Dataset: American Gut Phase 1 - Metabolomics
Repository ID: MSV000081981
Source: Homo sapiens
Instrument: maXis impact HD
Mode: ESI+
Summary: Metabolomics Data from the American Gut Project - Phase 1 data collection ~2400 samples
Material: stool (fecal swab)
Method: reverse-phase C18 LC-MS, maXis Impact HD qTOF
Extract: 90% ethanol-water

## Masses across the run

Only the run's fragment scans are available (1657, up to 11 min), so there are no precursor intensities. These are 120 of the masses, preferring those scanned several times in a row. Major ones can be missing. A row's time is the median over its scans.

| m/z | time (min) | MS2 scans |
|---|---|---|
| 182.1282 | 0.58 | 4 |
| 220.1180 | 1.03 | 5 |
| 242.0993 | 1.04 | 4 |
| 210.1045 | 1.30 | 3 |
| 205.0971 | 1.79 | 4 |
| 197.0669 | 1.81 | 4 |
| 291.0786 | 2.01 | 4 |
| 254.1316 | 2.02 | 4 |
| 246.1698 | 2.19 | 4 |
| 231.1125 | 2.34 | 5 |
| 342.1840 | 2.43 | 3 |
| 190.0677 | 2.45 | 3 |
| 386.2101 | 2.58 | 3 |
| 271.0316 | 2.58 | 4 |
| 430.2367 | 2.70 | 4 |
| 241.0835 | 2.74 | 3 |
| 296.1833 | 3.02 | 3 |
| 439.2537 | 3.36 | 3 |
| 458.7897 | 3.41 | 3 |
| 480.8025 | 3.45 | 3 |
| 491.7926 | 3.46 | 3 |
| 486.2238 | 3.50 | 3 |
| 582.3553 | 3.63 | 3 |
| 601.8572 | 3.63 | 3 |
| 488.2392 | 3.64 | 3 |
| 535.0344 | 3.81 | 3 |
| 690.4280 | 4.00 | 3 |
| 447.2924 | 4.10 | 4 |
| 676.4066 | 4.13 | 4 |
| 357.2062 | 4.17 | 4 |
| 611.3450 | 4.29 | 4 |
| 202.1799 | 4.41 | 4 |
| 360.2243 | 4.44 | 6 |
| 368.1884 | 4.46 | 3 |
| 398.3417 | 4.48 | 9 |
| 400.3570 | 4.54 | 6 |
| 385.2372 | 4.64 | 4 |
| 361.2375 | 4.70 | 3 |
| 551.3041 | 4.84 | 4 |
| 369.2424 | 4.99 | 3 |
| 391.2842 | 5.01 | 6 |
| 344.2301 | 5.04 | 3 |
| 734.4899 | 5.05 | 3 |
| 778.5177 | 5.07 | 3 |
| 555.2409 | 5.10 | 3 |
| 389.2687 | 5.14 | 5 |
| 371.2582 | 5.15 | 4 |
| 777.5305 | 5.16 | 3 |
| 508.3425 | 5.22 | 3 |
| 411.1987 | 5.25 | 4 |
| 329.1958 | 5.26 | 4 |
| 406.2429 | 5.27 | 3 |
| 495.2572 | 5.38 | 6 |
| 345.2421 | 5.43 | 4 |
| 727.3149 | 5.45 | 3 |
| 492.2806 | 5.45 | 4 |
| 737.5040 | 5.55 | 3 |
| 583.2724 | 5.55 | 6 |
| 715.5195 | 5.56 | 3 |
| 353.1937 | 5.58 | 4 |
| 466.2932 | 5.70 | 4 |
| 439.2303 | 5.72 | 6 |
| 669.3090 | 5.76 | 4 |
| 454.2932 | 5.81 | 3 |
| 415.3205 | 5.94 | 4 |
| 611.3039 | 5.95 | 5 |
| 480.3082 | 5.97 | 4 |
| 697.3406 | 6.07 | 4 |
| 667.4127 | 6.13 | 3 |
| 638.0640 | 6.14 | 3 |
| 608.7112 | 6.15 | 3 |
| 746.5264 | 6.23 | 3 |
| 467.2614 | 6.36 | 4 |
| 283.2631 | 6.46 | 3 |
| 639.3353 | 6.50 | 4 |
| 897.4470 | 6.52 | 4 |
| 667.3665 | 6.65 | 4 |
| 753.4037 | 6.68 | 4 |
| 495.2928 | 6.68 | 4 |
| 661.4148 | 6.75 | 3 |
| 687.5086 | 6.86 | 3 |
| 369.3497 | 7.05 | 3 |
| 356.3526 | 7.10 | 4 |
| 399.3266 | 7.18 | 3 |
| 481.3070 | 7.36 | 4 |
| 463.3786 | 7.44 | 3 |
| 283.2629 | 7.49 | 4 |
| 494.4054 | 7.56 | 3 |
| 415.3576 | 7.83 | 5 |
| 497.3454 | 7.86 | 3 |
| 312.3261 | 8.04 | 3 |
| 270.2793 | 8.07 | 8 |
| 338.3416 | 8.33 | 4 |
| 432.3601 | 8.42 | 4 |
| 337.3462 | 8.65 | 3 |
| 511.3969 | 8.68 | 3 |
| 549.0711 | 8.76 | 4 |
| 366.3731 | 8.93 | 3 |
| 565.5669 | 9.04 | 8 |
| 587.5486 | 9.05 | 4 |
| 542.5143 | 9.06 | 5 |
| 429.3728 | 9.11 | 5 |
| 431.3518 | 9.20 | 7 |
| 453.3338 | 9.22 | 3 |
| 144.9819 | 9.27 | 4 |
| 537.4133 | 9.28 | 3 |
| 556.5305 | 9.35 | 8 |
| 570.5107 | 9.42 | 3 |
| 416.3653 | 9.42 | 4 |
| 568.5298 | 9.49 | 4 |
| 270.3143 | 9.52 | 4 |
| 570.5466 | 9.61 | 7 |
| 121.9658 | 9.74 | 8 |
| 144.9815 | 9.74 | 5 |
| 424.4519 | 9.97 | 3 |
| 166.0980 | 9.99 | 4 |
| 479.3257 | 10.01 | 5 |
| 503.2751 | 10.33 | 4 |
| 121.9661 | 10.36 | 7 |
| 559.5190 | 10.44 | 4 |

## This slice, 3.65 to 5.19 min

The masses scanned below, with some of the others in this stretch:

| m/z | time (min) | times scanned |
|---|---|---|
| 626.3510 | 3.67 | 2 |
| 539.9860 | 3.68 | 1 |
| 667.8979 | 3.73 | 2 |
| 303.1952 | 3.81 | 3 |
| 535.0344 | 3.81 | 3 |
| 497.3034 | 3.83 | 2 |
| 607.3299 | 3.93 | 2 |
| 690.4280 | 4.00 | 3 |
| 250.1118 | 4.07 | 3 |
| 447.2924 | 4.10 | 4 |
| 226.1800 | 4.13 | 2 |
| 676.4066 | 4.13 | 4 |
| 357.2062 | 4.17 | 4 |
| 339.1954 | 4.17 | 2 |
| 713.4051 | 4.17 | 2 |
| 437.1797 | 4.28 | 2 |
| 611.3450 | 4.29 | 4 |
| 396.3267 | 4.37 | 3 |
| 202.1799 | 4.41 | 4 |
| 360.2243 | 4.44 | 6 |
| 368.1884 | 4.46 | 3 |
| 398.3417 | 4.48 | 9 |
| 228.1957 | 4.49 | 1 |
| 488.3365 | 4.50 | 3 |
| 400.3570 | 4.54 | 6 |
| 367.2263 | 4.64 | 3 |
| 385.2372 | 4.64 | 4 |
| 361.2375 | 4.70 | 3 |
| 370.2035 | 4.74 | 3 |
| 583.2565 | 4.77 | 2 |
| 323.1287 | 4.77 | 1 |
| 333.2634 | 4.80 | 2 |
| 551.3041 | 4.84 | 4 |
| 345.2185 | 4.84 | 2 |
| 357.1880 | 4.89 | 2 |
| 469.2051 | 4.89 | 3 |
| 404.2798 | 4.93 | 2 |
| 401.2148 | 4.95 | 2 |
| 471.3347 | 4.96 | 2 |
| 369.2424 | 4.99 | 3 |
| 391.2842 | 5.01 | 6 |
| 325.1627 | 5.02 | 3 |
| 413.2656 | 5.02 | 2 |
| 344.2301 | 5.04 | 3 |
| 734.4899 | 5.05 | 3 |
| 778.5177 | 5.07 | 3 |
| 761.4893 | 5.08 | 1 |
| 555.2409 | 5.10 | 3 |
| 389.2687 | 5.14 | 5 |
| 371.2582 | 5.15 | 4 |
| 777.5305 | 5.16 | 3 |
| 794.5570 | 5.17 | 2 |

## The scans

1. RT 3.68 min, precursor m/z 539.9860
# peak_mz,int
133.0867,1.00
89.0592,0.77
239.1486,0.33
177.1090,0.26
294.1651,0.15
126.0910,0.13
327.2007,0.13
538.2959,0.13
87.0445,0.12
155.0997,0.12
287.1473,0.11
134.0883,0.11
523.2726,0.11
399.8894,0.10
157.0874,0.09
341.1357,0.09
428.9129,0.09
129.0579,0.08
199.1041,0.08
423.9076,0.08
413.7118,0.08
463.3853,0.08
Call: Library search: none. No confident formula. Low-mass fragments fit 89.0592 C4H9O2+, 87.0445 C4H7O2+. Often a marker: 89.0592 (polyethylene glycol unit); isomers are possible.

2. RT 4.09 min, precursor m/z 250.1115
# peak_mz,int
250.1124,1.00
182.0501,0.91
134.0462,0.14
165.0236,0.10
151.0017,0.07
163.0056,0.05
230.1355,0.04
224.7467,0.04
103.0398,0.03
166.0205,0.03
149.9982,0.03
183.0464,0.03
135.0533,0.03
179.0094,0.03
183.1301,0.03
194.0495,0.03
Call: C11H16N5S+; most likely C11H15N5S as [M+H]+. No structure assigned.
Annotated peaks: 134.0462 C5H4N5+ (loss of C6H12S); 165.0236 C6H5N4S+ (loss of C5H11N); 182.0501 C6H8N5S+ (loss of C5H8); 250.1124 precursor
Chance of each structure for C11H15N5S [M+H]+: N-(3-methylbut-2-enyl)-2-methylsulfanyl-7H-purin-6-amine, CSc1nc(NCC=C(C)C)c2[nH]cnc2n1, p=0.34; other, p=0.66

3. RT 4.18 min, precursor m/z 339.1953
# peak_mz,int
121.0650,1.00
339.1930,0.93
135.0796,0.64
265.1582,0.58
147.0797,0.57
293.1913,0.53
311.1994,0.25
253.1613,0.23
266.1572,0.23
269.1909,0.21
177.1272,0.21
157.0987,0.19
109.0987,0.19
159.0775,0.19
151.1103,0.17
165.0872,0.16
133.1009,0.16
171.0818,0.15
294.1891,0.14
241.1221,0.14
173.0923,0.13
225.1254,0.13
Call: Composition C22H27O3+; not identified further. Class: Steroids and steroid derivatives.
Annotated peaks: 121.0650 C8H9O+; 133.1009 C10H13+; 135.0796 C9H11O+; 147.0797 C10H11O+ (loss of C12H16O2); 177.1272 C12H17O+ (loss of C10H10O2); 241.1221 C16H17O2+ (loss of C6H10O); 265.1582 C19H21O+ (loss of C3H6O2); 269.1909 C19H25O+ (loss of C3H2O2); 311.1994 C21H27O2+ (loss of CO); 339.1930 precursor

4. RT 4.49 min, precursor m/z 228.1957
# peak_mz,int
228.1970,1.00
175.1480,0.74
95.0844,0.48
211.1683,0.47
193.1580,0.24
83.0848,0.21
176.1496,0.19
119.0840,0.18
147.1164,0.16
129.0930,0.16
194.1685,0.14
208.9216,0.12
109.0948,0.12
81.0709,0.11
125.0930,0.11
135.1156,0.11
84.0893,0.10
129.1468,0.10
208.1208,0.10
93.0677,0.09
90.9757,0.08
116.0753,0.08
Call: Composition C13H26NO2+; not identified further.
Annotated peaks: 83.0848 C6H11+ (loss of C7H15NO2); 95.0844 C7H11+ (loss of C6H15NO2); 135.1156 C10H15+; 147.1164 C11H15+; 175.1480 C13H19+ (loss of 2 H2O + NH3); 193.1580 C13H21O+ (loss of H2O + NH3); 211.1683 C13H23O2+ (loss of NH3); 228.1970 precursor

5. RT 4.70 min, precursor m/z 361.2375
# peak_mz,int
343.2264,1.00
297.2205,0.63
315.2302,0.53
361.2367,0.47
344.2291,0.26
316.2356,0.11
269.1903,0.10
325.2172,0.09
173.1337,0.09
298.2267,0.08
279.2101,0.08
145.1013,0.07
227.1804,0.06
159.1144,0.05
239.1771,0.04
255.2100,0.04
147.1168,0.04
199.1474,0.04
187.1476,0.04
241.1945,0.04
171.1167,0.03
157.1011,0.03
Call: Composition C22H33O4+; not identified further.
Annotated peaks: 145.1013 C11H13+; 147.1168 C11H15+; 199.1474 C15H19+ (loss of C7H14O4); 227.1804 C17H23+ (loss of C5H10O4); 255.2100 C19H27+ (loss of C3H6O4); 269.1903 C19H25O+ (loss of C3H8O3); 279.2101 C21H27+; 297.2205 C21H29O+ (loss of CH2O2 + H2O); 315.2302 C21H31O2+ (loss of CH2O2); 325.2172 C22H29O2+ (loss of 2 H2O); 343.2264 C22H31O3+ (loss of H2O); 361.2367 precursor

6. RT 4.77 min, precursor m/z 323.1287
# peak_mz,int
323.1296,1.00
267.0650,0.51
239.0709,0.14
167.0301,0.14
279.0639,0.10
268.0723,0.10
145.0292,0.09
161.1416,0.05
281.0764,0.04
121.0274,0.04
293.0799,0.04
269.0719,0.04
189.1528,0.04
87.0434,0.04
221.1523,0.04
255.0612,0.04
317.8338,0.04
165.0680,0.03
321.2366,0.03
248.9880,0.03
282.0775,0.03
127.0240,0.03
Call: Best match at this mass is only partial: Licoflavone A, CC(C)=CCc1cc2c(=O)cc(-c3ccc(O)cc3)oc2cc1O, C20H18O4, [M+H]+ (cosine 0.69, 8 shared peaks). No confident formula. Precursor loses C4H8 to 267.0650. Low-mass fragments fit 87.0434 C4H7O2+.

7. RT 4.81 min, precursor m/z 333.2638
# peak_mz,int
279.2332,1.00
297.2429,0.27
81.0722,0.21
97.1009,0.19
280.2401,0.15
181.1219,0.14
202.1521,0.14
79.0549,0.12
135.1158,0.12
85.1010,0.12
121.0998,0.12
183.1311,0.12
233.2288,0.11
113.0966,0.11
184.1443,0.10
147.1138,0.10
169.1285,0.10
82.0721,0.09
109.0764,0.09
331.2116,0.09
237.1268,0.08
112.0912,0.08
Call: Composition C18H37O5+; not identified further. A better scan would help confirm this.

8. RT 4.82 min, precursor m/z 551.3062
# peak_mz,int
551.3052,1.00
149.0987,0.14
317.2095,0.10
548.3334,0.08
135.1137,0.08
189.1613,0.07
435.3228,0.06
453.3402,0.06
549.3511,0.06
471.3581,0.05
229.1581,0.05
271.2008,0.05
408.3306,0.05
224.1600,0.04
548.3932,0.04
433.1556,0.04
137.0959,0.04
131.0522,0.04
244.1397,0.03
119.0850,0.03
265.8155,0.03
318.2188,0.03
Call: Tentative composition C30H47O7S+. A better scan would help confirm this.

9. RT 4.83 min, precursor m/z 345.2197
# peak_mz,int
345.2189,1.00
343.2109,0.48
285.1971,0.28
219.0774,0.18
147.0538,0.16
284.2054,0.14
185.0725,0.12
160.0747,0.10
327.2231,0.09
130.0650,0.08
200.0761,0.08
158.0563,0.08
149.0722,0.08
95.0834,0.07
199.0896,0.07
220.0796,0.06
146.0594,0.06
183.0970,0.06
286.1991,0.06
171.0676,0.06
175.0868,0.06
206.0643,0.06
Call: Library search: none. No confident formula. Precursor loses C2H4O2 to 285.1971. Low-mass fragments fit 130.0650 C9H8N+. Often a marker: 130.0650 (indole methylene); isomers are possible.

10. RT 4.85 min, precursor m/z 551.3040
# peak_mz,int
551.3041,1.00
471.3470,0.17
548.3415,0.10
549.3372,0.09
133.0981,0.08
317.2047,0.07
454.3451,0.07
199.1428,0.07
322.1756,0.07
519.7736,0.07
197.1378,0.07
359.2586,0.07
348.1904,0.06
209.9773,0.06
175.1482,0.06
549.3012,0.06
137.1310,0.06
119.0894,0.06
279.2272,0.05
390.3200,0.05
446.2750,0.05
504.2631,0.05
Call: Composition C30H47O7S+; not identified further. A better scan would help confirm this.

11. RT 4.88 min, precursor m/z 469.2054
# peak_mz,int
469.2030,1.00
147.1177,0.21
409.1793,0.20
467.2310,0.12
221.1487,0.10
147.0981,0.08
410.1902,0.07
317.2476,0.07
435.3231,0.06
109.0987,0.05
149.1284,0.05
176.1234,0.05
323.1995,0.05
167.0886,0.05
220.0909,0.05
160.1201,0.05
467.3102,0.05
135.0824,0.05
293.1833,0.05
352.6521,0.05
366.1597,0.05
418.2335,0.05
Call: Tentative composition C21H34NaO10+. A better scan would help confirm this.

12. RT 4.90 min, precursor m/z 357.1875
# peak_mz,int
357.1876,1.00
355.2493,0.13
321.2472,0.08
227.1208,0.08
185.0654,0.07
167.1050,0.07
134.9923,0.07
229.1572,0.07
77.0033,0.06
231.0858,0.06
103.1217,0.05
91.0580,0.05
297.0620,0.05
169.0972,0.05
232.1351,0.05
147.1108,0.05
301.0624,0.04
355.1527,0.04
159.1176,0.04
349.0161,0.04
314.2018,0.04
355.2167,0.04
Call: Tentative composition C16H30NaO7+. Possibly formed in the source.

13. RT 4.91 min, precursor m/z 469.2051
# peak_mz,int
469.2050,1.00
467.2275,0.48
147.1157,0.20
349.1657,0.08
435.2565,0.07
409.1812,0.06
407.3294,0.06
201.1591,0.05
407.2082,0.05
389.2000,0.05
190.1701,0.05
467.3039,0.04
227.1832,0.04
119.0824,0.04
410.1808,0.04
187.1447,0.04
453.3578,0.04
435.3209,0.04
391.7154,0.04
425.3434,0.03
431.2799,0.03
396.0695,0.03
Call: Tentative composition C21H34NaO10+. A better scan would help confirm this.

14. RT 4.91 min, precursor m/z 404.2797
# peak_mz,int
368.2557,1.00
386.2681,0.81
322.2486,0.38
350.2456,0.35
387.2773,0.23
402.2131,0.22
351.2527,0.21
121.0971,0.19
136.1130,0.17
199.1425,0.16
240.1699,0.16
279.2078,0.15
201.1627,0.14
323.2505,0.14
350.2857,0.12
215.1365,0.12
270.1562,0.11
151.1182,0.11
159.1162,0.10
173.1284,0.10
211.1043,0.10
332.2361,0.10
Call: Composition C24H38NO4+; not identified further.
Annotated peaks: 159.1162 C12H15+; 201.1627 C15H21+; 322.2486 C20H34O3+•; 332.2361 C24H30N+; 350.2456 C24H32NO+ (loss of 3 H2O); 351.2527 C21H35O4+ (loss of C3H3N); 368.2557 C24H34NO2+ (loss of 2 H2O); 386.2681 C24H36NO3+ (loss of H2O); 387.2773 C24H37NO3+•

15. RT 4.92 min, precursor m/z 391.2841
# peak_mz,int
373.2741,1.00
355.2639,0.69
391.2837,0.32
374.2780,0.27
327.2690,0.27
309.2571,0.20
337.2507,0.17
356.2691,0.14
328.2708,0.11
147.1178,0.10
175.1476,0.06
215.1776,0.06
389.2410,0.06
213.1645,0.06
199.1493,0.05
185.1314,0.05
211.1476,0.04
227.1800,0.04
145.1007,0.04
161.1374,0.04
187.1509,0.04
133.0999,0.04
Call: Tentative: 12-Ketolithocholic acid (C24H38O4, [M+H]+), C1(C(C)CCC(=O)O)CCC2C3CCC4CC(O)CCC4(C)C3CC(=O)C12C, or a close isomer. Could also be 3a,7k-chenodeoxy-cholic-acid (CC(CCC(=O)O)C1CCC2C3C(=O)CC4CC(O)CCC4(C)C3CCC12C).
Annotated peaks: 145.1007 C11H13+; 213.1645 C16H21+ (loss of C8H18O4); 227.1800 C17H23+ (loss of C7H16O4); 309.2571 C23H33+; 327.2690 C23H35O+ (loss of CH2O2 + H2O); 337.2507 C24H33O+ (loss of 3 H2O); 355.2639 C24H35O2+ (loss of 2 H2O); 373.2741 C24H37O3+ (loss of H2O); 391.2837 precursor

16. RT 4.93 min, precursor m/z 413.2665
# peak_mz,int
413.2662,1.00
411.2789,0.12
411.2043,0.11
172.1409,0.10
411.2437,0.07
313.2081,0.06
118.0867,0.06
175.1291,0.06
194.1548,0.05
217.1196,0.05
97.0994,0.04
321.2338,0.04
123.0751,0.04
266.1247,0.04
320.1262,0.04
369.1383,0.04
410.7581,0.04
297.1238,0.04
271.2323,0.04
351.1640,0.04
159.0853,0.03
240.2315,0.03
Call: Comes out with scan 15, and together they fit one molecule, C24H38O4, as [M+H]+ there and [M+Na]+ here. That would make the ion C24H38NaO4+.

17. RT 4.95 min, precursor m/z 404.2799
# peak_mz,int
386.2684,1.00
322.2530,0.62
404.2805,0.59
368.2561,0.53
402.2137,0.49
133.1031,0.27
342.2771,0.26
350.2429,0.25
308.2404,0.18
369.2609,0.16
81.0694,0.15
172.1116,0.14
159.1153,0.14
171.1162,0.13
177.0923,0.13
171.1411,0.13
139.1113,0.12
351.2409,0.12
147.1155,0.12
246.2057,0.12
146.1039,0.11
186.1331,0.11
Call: Composition C24H38NO4+; not identified further.
Annotated peaks: 81.0694 C6H9+; 139.1113 C9H15O+; 171.1162 C13H15+; 172.1116 C12H14N+; 246.2057 C13H28NO3+ (loss of C11H10O); 322.2530 C23H32N+; 342.2771 C23H36NO+ (loss of CH2O3); 350.2429 C21H34O4+•; 351.2409 C20H33NO4+•; 368.2561 C24H34NO2+ (loss of 2 H2O); 386.2684 C24H36NO3+ (loss of H2O); 404.2805 precursor

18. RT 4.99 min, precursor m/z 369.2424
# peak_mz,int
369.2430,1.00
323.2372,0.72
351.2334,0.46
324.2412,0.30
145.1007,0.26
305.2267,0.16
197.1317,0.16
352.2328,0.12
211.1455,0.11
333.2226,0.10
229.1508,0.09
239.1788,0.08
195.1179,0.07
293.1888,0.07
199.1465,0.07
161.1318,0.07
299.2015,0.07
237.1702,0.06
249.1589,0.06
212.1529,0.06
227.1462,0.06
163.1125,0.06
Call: Composition C24H33O3+; not identified further.
Annotated peaks: 145.1007 C11H13+; 161.1318 C12H17+; 197.1317 C15H17+ (loss of C9H16O3); 199.1465 C15H19+ (loss of C9H14O3); 239.1788 C18H23+ (loss of C6H10O3); 293.1888 C21H25O+ (loss of C3H8O2); 299.2015 C20H27O2+ (loss of C4H6O); 305.2267 C23H29+ (loss of CH2O2 + H2O); 323.2372 C23H31O+ (loss of CH2O2); 333.2226 C24H29O+ (loss of 2 H2O); 369.2430 precursor

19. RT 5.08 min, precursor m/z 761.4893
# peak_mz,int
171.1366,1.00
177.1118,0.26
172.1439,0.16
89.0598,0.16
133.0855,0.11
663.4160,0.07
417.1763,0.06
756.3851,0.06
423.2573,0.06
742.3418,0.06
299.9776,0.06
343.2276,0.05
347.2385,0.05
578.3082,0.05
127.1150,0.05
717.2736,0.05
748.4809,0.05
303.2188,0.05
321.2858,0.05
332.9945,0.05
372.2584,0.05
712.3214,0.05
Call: Composition C36H73O16+; not identified further.
Annotated peaks: 89.0598 C4H9O2+; 133.0855 C6H13O3+; 171.1366 C10H19O2+; 177.1118 C8H17O4+; 343.2276 C22H31O3+; 417.1763 C19H29O10+; 423.2573 C20H39O9+; 663.4160 C30H63O15+ (loss of C6H10O)
Chance of each structure for C36H72O16 [M+H]+: CCCCC(CC)C(=O)OCCOCCOCCOCCOCCOCCOCCOCCOCCOCCOCCOCCOCCOCCO, p=0.12; CCCCCCCC(=O)OCCOCCOCCOCCOCCOCCOCCOCCOCCOCCOCCOCCOCCOCCO, p=0.07; other, p=0.81

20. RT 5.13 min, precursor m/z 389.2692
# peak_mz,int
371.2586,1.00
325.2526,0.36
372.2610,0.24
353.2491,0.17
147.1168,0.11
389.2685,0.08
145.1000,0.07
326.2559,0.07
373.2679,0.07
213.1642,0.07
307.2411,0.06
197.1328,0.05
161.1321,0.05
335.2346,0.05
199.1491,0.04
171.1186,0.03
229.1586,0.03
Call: Composition C24H37O4+; not identified further.
Annotated peaks: 145.1000 C11H13+; 147.1168 C11H15+; 161.1321 C12H17+; 197.1328 C15H17+ (loss of C9H20O4); 213.1642 C16H21+ (loss of C8H16O4); 307.2411 C23H31+; 325.2526 C23H33O+ (loss of CH2O2 + H2O); 335.2346 C24H31O+ (loss of 3 H2O); 371.2586 C24H35O3+ (loss of H2O); 389.2685 precursor

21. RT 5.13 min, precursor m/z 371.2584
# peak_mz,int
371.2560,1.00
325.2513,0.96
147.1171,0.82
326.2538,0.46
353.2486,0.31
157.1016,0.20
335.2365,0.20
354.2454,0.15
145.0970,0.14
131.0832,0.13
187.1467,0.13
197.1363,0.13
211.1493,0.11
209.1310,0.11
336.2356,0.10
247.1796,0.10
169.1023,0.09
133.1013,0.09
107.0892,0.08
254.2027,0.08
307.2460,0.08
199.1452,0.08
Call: Composition C24H35O3+; not identified further. Class: Steroids and steroid derivatives.
Annotated peaks: 133.1013 C10H13+; 147.1171 C11H15+; 157.1016 C12H13+; 187.1467 C14H19+ (loss of C10H16O3); 209.1310 C16H17+ (loss of C8H18O3); 325.2513 C23H33O+ (loss of CH2O2); 335.2365 C24H31O+ (loss of 2 H2O); 353.2486 C24H33O2+ (loss of H2O); 371.2560 precursor
Chance of each structure for C24H34O3 [M+H]+: CC(CCC(=O)O)C1CCC2C3C=CC4C=CCCC4(C)C3CC(=O)C12C (in silico), p=0.10; 3-Oxo-5beta-chola-8(14),11-dien-24-oic Acid, CC(CCC(=O)O)C1CCC2=C3CCC4CC(=O)CCC4(C)C3C=CC21C, p=0.04; other, p=0.86

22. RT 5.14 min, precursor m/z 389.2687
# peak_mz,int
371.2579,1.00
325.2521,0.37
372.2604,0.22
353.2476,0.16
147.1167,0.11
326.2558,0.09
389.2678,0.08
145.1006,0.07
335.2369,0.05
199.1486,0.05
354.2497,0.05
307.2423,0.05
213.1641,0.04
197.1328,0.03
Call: Composition C24H37O4+; not identified further. Class: Steroids and steroid derivatives.
Annotated peaks: 145.1006 C11H13+; 147.1167 C11H15+; 199.1486 C15H19+ (loss of C9H18O4); 213.1641 C16H21+ (loss of C8H16O4); 307.2423 C23H31+; 325.2521 C23H33O+ (loss of CH2O2 + H2O); 335.2369 C24H31O+ (loss of 3 H2O); 353.2476 C24H33O2+ (loss of 2 H2O); 371.2579 C24H35O3+ (loss of H2O); 389.2678 precursor

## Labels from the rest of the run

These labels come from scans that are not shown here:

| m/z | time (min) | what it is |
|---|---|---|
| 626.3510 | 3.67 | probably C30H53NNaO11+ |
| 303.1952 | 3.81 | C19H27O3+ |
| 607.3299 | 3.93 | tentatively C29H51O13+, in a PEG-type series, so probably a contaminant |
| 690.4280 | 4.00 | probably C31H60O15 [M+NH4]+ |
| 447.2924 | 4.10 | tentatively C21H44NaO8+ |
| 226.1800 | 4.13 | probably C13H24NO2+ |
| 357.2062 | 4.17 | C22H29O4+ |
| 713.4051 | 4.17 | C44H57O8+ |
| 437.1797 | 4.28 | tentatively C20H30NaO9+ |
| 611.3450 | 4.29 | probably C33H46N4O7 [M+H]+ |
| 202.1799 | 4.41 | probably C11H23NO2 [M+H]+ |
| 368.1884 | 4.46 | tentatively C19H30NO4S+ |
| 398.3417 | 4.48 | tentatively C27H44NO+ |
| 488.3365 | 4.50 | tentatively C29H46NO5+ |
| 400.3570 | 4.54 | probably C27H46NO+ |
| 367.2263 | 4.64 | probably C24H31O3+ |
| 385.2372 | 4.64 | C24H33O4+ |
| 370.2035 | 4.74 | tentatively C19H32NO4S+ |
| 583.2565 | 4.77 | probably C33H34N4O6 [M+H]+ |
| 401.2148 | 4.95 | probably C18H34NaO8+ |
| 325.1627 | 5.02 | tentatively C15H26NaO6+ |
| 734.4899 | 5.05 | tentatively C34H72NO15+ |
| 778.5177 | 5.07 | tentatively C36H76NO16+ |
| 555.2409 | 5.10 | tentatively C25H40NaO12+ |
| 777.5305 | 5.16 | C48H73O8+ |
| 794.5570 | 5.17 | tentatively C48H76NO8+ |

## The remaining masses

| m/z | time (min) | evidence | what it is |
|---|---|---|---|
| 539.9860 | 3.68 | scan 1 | not assigned |
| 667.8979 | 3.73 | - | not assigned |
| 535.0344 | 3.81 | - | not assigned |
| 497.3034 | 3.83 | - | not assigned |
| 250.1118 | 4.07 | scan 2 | probably C11H15N5S [M+H]+ |
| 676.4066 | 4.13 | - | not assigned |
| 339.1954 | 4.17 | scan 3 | C22H27O3+ |
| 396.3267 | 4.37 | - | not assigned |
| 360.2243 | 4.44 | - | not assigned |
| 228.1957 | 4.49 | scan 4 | C13H26NO2+ |
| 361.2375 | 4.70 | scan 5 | C22H33O4+ |
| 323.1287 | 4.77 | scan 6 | not assigned |
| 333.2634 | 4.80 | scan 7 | probably C18H37O5+ |
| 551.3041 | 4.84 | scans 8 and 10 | tentatively C30H47O7S+ |
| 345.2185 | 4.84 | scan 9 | not assigned |
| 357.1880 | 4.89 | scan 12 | tentatively C16H30NaO7+ |
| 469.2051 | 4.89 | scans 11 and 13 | tentatively C21H34NaO10+ |
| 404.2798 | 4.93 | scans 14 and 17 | C24H38NO4+ |
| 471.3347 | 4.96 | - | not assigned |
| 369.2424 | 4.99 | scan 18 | C24H33O3+ |
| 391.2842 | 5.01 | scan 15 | tentatively 12-Ketolithocholic acid or an isomer, C24H38O4 [M+H]+ |
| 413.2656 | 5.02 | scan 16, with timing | probably [M+Na]+ of the molecule that gives 391.2842 (tentatively 12-Ketolithocholic acid or an isomer) |
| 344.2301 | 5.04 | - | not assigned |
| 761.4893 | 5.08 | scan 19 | C36H73O16+ |
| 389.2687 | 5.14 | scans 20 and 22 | C24H37O4+ |
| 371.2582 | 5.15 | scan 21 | C24H35O3+ |

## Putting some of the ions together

- At 5.01 min, 2 masses probably come from one molecule, tentatively 12-Ketolithocholic acid or an isomer (C24H38O4): 391.2842 [M+H]+ and 413.2656 [M+Na]+.